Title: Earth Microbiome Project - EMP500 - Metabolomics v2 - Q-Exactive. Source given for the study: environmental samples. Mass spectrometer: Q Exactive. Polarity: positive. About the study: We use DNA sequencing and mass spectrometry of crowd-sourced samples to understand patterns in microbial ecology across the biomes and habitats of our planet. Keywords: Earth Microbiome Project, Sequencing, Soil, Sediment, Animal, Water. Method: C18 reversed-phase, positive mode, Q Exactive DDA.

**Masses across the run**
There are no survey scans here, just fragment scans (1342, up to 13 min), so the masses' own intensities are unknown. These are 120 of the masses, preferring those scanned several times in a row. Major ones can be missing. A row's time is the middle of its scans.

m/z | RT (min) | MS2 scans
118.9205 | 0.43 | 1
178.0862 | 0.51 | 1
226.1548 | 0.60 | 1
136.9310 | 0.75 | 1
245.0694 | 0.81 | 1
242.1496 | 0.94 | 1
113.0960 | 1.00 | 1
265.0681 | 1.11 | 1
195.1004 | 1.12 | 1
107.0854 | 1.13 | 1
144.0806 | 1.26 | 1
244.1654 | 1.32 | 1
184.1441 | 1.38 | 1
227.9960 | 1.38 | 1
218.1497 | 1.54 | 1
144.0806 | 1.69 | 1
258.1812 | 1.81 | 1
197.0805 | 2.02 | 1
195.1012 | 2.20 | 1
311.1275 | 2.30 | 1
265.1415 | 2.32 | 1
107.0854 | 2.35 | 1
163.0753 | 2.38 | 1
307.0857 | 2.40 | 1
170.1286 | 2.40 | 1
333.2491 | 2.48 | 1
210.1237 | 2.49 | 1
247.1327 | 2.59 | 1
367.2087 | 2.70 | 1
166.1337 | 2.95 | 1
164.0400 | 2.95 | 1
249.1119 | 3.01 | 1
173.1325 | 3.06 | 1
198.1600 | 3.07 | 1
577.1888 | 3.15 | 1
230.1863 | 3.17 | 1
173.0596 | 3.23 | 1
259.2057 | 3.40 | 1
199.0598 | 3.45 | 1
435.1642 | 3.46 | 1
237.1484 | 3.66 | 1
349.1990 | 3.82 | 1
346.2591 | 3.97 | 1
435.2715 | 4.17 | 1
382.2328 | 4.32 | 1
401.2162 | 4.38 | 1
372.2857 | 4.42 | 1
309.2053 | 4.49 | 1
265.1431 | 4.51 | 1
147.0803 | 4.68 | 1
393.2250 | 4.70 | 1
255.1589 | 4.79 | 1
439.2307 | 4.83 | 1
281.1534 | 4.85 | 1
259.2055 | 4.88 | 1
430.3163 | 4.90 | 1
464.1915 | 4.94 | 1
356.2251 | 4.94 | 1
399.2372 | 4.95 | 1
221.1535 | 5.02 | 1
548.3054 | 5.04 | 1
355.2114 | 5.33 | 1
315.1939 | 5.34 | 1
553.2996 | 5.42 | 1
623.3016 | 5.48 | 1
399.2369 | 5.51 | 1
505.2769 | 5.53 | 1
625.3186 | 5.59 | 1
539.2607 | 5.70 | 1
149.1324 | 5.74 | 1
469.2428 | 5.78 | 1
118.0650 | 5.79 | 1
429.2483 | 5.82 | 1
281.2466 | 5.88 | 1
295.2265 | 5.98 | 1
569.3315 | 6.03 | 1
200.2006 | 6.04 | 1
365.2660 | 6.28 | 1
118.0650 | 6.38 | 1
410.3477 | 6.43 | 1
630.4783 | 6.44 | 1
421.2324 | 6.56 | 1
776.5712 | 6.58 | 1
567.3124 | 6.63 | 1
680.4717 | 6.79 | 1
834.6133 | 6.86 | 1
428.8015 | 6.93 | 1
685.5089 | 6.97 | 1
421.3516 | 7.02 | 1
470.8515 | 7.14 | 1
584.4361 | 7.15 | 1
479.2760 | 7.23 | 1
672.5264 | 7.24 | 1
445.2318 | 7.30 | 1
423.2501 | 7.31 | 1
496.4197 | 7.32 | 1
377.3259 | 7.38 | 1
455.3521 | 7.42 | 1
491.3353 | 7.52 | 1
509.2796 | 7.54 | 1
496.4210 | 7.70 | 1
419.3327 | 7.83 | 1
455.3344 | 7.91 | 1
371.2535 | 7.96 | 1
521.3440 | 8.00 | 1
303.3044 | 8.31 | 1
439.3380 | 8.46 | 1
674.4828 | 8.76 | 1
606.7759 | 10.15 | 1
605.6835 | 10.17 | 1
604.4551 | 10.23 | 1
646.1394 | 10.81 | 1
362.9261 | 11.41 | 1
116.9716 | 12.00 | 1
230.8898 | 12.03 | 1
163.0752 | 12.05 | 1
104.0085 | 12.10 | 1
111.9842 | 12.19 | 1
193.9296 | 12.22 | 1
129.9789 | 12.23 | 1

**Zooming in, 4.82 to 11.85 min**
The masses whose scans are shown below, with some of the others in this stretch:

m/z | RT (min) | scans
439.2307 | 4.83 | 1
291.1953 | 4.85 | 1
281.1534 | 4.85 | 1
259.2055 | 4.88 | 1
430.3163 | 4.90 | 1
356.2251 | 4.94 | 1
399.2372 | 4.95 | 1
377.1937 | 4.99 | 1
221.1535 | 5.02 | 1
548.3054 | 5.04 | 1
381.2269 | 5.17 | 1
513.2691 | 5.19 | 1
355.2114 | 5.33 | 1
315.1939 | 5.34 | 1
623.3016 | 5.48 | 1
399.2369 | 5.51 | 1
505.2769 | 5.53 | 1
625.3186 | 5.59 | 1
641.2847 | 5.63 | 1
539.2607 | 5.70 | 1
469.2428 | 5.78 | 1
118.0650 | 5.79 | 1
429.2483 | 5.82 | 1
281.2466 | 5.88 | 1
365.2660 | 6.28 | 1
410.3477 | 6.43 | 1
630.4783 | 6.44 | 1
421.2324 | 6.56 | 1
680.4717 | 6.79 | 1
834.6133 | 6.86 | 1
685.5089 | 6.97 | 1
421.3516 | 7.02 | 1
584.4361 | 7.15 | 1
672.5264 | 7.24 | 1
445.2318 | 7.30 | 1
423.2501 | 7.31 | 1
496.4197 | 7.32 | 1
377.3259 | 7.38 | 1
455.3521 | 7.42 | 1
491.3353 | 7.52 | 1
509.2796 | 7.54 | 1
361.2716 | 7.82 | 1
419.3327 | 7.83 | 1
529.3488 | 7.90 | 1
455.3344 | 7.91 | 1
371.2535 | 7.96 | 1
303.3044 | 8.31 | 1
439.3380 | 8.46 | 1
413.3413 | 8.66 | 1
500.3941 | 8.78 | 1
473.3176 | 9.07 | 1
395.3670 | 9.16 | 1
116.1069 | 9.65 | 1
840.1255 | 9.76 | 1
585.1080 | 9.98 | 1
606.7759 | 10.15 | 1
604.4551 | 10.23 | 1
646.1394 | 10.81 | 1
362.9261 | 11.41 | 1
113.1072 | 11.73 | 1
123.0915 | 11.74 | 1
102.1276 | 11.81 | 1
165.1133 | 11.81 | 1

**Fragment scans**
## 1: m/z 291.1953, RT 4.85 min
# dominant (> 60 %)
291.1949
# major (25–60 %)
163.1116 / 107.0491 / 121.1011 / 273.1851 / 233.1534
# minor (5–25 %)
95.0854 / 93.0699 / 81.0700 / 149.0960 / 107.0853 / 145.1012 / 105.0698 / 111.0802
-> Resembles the [M+H-H2O]+ spectrum of FA 18:3;O2 (m/z 293.2111); the precursor differs by -H2. 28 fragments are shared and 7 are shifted. That gives C18H27O3+. Treat the relationship as a lead only.
Peaks:
  m/z 81.0700 C6H9+
  m/z 93.0699 C7H9+
  m/z 95.0854 C7H11+
  m/z 105.0698 C8H9+
  m/z 107.0491 C7H7O+
  m/z 107.0853 C8H11+
  m/z 111.0802 C7H11O+
  m/z 121.1011 C9H13+
  m/z 145.1012 C11H13+
  m/z 149.0960 C10H13O+
  m/z 163.1116 C11H15O+
  m/z 273.1851 C18H25O2+ loss of H2O
  m/z 291.1949 precursor

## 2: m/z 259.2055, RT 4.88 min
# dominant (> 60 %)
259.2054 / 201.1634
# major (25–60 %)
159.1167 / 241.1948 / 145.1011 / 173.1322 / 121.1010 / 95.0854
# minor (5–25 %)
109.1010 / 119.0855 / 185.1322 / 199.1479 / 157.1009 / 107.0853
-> Composition C18H27O+; not identified further.
Peaks:
  m/z 95.0854 C7H11+
  m/z 107.0853 C8H11+
  m/z 109.1010 C8H13+
  m/z 119.0855 C9H11+
  m/z 121.1010 C9H13+
  m/z 145.1011 C11H13+
  m/z 157.1009 C12H13+
  m/z 159.1167 C12H15+
  m/z 173.1322 C13H17+ loss of C5H10O
  m/z 185.1322 C14H17+ loss of C4H10O
  m/z 199.1479 C15H19+ loss of C3H8O
  m/z 201.1634 C15H21+ loss of C3H6O
  m/z 241.1948 C18H25+ loss of H2O
  m/z 259.2054 precursor

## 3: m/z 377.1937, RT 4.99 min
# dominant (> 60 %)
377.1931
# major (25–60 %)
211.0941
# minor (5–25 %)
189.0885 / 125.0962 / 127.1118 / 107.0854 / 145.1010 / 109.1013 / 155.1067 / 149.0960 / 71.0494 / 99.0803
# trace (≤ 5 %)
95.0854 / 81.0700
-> Composition C19H30NaO6+; not identified further. This ion alone may not settle the call.
Peaks:
  m/z 71.0494 C4H7O+
  m/z 81.0700 C6H9+
  m/z 95.0854 C7H11+
  m/z 99.0803 C6H11O+
  m/z 107.0854 C8H11+
  m/z 109.1013 C8H13+
  m/z 125.0962 C8H13O+
  m/z 127.1118 C8H15O+
  m/z 145.1010 C11H13+
  m/z 149.0960 C10H13O+
  m/z 155.1067 C9H15O2+
  m/z 189.0885 C10H14NaO2+
  m/z 211.0941 C9H16NaO4+
  m/z 377.1931 precursor

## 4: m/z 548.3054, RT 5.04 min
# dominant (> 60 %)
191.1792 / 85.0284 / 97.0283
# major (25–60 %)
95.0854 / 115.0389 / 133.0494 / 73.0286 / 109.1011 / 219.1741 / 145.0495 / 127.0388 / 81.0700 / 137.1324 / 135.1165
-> C26H46NO11+; most likely C26H42O11 as [M+NH4]+. No structure assigned.
Peaks:
  m/z 73.0286 C3H5O2+
  m/z 81.0700 C6H9+
  m/z 85.0284 C4H5O2+
  m/z 95.0854 C7H11+
  m/z 97.0283 C5H5O2+
  m/z 109.1011 C8H13+
  m/z 115.0389 C5H7O3+
  m/z 127.0388 C6H7O3+
  m/z 133.0494 C5H9O4+
  m/z 135.1165 C10H15+
  m/z 137.1324 C10H17+
  m/z 145.0495 C6H9O4+
  m/z 191.1792 C14H23+
  m/z 219.1741 C15H23O+

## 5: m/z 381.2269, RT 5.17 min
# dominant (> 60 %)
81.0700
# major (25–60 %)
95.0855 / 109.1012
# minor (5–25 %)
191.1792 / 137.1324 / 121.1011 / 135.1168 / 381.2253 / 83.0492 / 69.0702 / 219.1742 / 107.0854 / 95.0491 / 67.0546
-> Composition C21H33O6+; not identified further.
Peaks:
  m/z 67.0546 C5H7+
  m/z 69.0702 C5H9+
  m/z 81.0700 C6H9+
  m/z 83.0492 C5H7O+
  m/z 95.0491 C6H7O+
  m/z 95.0855 C7H11+
  m/z 107.0854 C8H11+
  m/z 109.1012 C8H13+
  m/z 121.1011 C9H13+
  m/z 135.1168 C10H15+
  m/z 137.1324 C10H17+
  m/z 191.1792 C14H23+
  m/z 219.1742 C15H23O+
  m/z 381.2253 precursor

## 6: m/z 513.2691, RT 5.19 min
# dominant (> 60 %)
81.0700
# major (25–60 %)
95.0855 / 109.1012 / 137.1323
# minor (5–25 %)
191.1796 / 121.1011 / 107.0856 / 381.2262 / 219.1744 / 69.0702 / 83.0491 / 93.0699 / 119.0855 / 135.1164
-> Best ion formula, uncertain: C26H41O10+.
Possible structures for C26H40O10 [M+H]+ (probability):
  Adenostemmoside G, CC1(C(=O)OC2OC(CO)C(O)C(O)C2O)CCCC2(C)C1CCC13CC4CC(OC4(CO)C1O)C23 (0.14)
  other (0.86)
Peaks:
  m/z 69.0702 C5H9+
  m/z 81.0700 C6H9+
  m/z 83.0491 C5H7O+
  m/z 93.0699 C7H9+
  m/z 95.0855 C7H11+
  m/z 107.0856 C8H11+
  m/z 109.1012 C8H13+
  m/z 119.0855 C9H11+
  m/z 121.1011 C9H13+
  m/z 135.1164 C10H15+
  m/z 137.1323 C10H17+
  m/z 191.1796 C14H23+
  m/z 219.1744 C15H23O+
  m/z 381.2262 C21H33O6+

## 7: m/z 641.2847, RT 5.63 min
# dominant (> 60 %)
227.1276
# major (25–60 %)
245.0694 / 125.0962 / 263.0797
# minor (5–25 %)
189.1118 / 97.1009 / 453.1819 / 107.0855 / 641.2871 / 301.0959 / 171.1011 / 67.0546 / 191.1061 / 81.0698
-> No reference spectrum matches. No formula scored well. Fragments with one fitting formula: 171.1011 C9H15O3+, 125.0962 C8H13O+, 107.0855 C8H11+, 97.1009 C7H13+, 81.0698 C6H9+, 67.0546 C5H7+.

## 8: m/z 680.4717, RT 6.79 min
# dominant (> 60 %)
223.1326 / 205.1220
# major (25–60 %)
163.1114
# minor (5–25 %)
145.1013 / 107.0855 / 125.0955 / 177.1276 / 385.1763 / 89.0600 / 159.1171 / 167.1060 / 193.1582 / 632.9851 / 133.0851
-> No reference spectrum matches. Tentative formulas, best first: C38H66NO9+, score 0.66. Top candidate: [M+H]+ of C38H65NO9. If C38H66NO9+: peaks explained: 223.1326 C13H19O3+, 205.1220 C13H17O2+, 193.1582 C13H21O+, 177.1276 C12H17O+, 167.1060 C10H15O2+, 163.1114 C11H15O+, 159.1171 C12H15+, 145.1013 C11H13+, 125.0955 C8H13O+, 107.0855 C8H11+.

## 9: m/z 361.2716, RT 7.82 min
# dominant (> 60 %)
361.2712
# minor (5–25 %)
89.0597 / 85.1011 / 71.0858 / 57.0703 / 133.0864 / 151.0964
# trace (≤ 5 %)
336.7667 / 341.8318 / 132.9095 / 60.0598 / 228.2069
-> Best ion formula, uncertain: C21H38NaO3+. This ion alone may not settle the call.
Peaks:
  m/z 57.0703 C4H9+
  m/z 71.0858 C5H11+
  m/z 85.1011 C6H13+
  m/z 361.2712 precursor

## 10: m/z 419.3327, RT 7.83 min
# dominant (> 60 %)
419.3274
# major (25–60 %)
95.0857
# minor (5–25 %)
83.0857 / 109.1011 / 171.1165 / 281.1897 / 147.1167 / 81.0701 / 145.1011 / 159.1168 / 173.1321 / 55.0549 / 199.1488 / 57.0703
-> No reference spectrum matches. No formula scored well. Fragments with one fitting formula: 173.1321 C13H17+, 171.1165 C13H15+, 159.1168 C12H15+, 147.1167 C11H15+, 145.1011 C11H13+, 109.1011 C8H13+, 95.0857 C7H11+, 83.0857 C6H11+, 81.0701 C6H9+, 57.0703 C4H9+.

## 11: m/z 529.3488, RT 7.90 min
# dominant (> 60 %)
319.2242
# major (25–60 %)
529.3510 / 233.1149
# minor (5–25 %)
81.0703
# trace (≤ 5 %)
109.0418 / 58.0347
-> C30H50NaO6+; most likely C30H50O6 as [M+Na]+. No structure assigned. This scan alone may not settle the call.
Peaks:
  m/z 81.0703 C6H9+
  m/z 233.1149 C12H18NaO3+
  m/z 319.2242 C18H32NaO3+
  m/z 529.3510 precursor

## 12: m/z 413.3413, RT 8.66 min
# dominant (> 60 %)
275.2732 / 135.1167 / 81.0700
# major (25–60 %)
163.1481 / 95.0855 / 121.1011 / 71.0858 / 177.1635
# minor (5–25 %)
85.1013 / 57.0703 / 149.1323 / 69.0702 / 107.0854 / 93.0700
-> Composition C28H45O2+; not identified further.
Peaks:
  m/z 57.0703 C4H9+
  m/z 69.0702 C5H9+
  m/z 71.0858 C5H11+
  m/z 81.0700 C6H9+
  m/z 85.1013 C6H13+
  m/z 93.0700 C7H9+
  m/z 95.0855 C7H11+
  m/z 107.0854 C8H11+
  m/z 121.1011 C9H13+
  m/z 135.1167 C10H15+
  m/z 149.1323 C11H17+
  m/z 163.1481 C12H19+
  m/z 177.1635 C13H21+
  m/z 275.2732 C20H35+

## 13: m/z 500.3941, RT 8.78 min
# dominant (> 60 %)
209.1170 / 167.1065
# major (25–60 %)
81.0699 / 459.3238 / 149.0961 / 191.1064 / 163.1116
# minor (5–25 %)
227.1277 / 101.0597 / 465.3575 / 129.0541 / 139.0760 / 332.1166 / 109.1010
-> C28H54NO6+; most likely C28H50O6 as [M+NH4]+. No structure assigned.
Peaks:
  m/z 81.0699 C6H9+
  m/z 101.0597 C5H9O2+
  m/z 109.1010 C8H13+
  m/z 129.0541 C6H9O3+
  m/z 139.0760 C8H11O2+
  m/z 149.0961 C10H13O+
  m/z 163.1116 C11H15O+
  m/z 167.1065 C10H15O2+
  m/z 191.1064 C12H15O2+
  m/z 209.1170 C12H17O3+
  m/z 227.1277 C12H19O4+
  m/z 465.3575 C28H49O5+ loss of H2O + NH3

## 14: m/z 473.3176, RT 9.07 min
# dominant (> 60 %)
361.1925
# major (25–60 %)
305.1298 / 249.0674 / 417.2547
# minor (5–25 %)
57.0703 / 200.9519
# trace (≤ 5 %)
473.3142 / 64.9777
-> C29H46O3P+; most likely C29H45O3P as [M+H]+. No structure assigned. Class: Benzene and substituted derivatives.
Possible structures for C29H45O3P [M+H]+ (probability):
  CC(C)(C)c1ccc(OP(C)(=O)Oc2ccc(C(C)(C)C)cc2C(C)(C)C)c(C(C)(C)C)c1 (0.25)
  bis(2,4-ditert-butylphenyl) methyl phosphite, COP(Oc1ccc(C(C)(C)C)cc1C(C)(C)C)Oc1ccc(C(C)(C)C)cc1C(C)(C)C (0.14)
  Cc1cc(C(C)(C)C)c(OP(O)Oc2ccc(C(C)(C)C)cc2C(C)(C)C)c(C(C)(C)C)c1 (0.11)
  other (0.50)
Peaks:
  m/z 57.0703 C4H9+
  m/z 249.0674 C13H14O3P+
  m/z 305.1298 C17H22O3P+
  m/z 361.1925 C21H30O3P+
  m/z 417.2547 C25H38O3P+ loss of C4H8
  m/z 473.3142 precursor

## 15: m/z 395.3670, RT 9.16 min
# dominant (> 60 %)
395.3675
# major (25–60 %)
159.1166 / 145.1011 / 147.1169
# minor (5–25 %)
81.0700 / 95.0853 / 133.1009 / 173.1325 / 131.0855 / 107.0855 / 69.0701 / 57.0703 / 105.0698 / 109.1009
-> Composition C29H47+; not identified further.
Peaks:
  m/z 57.0703 C4H9+
  m/z 69.0701 C5H9+
  m/z 81.0700 C6H9+
  m/z 95.0853 C7H11+
  m/z 105.0698 C8H9+
  m/z 107.0855 C8H11+
  m/z 109.1009 C8H13+
  m/z 131.0855 C10H11+
  m/z 133.1009 C10H13+
  m/z 145.1011 C11H13+
  m/z 147.1169 C11H15+
  m/z 159.1166 C12H15+
  m/z 173.1325 C13H17+
  m/z 395.3675 precursor

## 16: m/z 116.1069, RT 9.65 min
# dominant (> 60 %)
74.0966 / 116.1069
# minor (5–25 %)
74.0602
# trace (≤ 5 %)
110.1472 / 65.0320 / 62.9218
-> Composition C6H14NO+; not identified further. Class: Carboxylic acids and derivatives.
Peaks:
  m/z 74.0602 C3H8NO+ loss of C3H6
  m/z 74.0966 C4H12N+ loss of C2H2O
  m/z 116.1069 precursor

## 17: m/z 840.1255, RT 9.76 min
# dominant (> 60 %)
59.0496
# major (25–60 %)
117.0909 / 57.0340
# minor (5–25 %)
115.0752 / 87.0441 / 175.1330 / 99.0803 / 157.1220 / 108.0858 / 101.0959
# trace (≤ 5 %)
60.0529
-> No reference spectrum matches. No formula scored well. Fragments with one fitting formula: 157.1220 C9H17O2+, 117.0909 C6H13O2+, 115.0752 C6H11O2+, 101.0959 C6H13O+, 99.0803 C6H11O+, 87.0441 C4H7O2+, 59.0496 C3H7O+, 57.0340 C3H5O+.

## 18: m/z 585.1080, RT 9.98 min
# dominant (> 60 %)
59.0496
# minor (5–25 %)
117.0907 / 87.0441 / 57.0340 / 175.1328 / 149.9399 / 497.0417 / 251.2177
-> Formula C24H24O17 ([M+H]+), rings plus double bonds: 13. No structure assigned.
Peaks:
  m/z 57.0340 C3H5O+
  m/z 59.0496 C3H7O+
  m/z 87.0441 C4H7O2+
  m/z 117.0907 C6H13O2+

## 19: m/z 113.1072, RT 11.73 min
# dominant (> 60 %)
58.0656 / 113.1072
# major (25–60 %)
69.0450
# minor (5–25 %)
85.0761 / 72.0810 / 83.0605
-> C6H13N2+; most likely C6H12N2 as [M+H]+. No structure assigned.
Possible structures for C6H13N2 [M]+ (probability):
  cyanomethyl-ethyl-dimethylazanium, CC[N+](C)(C)CC#N (0.15)
  other (0.85)
Peaks:
  m/z 58.0656 C3H8N+ loss of C3H5N
  m/z 69.0450 C3H5N2+ loss of C3H8
  m/z 72.0810 C4H10N+ loss of C2H3N
  m/z 83.0605 C4H7N2+ loss of C2H6
  m/z 85.0761 C4H9N2+ loss of C2H4
  m/z 113.1072 precursor

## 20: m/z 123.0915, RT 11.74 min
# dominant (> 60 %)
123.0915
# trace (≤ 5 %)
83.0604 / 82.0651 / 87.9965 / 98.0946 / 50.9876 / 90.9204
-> Composition C7H11N2+; not identified further.
Peaks:
  m/z 82.0651 C5H8N+ loss of C2H3N
  m/z 83.0604 C4H7N2+ loss of C3H4
  m/z 123.0915 precursor

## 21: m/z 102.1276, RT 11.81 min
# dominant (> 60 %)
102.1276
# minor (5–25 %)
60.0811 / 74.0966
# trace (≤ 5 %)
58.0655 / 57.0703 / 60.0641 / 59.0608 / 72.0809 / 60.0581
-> Composition C6H16N+; not identified further. Class: Organonitrogen compounds.
Peaks:
  m/z 57.0703 C4H9+ loss of C2H7N
  m/z 58.0655 C3H8N+ loss of C3H8
  m/z 60.0811 C3H10N+ loss of C3H6
  m/z 72.0809 C4H10N+ loss of C2H6
  m/z 74.0966 C4H12N+ loss of C2H4
  m/z 102.1276 precursor

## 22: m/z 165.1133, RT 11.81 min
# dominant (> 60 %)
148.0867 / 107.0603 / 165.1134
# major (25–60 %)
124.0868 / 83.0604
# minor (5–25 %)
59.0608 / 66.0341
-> Composition C8H13N4+; not identified further.
Peaks:
  m/z 59.0608 C2H7N2+
  m/z 66.0341 C4H4N+ loss of C4H9N3
  m/z 83.0604 C4H7N2+ loss of C4H6N2
  m/z 107.0603 C6H7N2+ loss of C2H6N2
  m/z 124.0868 C6H10N3+ loss of C2H3N
  m/z 148.0867 C8H10N3+ loss of NH3
  m/z 165.1134 precursor

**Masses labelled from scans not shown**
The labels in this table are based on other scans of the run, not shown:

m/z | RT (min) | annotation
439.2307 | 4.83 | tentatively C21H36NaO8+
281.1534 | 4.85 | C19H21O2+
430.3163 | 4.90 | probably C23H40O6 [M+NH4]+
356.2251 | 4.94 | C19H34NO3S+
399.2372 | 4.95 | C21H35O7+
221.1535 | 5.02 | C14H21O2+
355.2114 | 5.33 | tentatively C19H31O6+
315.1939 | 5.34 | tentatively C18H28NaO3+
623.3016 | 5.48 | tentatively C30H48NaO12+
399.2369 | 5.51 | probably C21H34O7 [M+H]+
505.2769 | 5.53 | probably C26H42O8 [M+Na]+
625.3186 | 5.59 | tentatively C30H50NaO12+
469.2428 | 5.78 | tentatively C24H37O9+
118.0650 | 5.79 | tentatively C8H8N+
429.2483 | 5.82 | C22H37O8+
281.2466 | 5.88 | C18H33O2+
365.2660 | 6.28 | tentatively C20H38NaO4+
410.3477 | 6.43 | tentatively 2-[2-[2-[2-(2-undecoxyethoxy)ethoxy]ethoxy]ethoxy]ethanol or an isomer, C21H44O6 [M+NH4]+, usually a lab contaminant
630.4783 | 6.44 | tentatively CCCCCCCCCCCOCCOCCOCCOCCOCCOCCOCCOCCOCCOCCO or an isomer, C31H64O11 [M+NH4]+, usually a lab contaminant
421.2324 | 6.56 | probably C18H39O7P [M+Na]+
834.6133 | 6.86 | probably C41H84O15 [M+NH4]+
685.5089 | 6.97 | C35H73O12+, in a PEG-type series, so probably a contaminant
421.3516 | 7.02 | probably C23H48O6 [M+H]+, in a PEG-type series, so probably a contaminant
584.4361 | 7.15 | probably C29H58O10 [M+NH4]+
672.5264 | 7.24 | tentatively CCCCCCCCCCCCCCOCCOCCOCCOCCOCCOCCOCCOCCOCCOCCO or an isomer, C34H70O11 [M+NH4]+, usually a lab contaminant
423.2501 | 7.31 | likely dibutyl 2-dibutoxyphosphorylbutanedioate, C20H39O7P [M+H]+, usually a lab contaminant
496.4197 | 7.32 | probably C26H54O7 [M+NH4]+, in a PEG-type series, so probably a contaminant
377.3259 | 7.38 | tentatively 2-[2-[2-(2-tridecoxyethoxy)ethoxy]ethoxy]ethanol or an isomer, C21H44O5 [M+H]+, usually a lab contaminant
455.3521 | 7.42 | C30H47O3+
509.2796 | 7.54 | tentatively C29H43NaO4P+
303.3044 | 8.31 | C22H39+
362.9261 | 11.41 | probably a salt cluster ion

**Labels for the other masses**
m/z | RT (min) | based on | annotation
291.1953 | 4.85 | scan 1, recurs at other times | C18H27O3+ (perhaps background, or a peak's tail)
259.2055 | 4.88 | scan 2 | C18H27O+
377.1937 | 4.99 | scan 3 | probably C19H30NaO6+
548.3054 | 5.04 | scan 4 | probably C26H42O11 [M+NH4]+
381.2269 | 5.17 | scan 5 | C21H33O6+
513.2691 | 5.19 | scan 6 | tentatively C26H41O10+
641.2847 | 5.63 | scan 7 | no label
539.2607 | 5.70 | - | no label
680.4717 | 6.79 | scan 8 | no label
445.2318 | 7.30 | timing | probably [M+Na]+ of the molecule that gives 423.2501 (likely dibutyl 2-dibutoxyphosphorylbutanedioate), usually a lab contaminant
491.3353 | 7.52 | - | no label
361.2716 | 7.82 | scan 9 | tentatively C21H38NaO3+
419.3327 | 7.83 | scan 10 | no label
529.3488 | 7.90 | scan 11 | probably C30H50O6 [M+Na]+
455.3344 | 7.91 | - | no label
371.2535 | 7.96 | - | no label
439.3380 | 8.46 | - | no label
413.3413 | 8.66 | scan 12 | C28H45O2+
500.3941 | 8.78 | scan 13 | probably C28H50O6 [M+NH4]+
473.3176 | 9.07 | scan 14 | probably C29H45O3P [M+H]+
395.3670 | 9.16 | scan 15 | C29H47+
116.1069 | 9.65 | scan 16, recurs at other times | C6H14NO+ (perhaps background, or a peak's tail)
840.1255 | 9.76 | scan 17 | no label
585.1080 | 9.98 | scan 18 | probably C24H24O17 [M+H]+
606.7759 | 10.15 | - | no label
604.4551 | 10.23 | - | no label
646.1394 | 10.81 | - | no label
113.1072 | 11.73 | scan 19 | probably C6H12N2 [M+H]+
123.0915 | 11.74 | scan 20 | C7H11N2+
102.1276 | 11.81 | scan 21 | C6H16N+
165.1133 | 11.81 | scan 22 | C8H13N4+

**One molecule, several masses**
- At 7.31 min, 2 masses probably come from one molecule, likely dibutyl 2-dibutoxyphosphorylbutanedioate (C20H39O7P), usually a lab contaminant: 423.2501 [M+H]+ and 445.2318 [M+Na]+.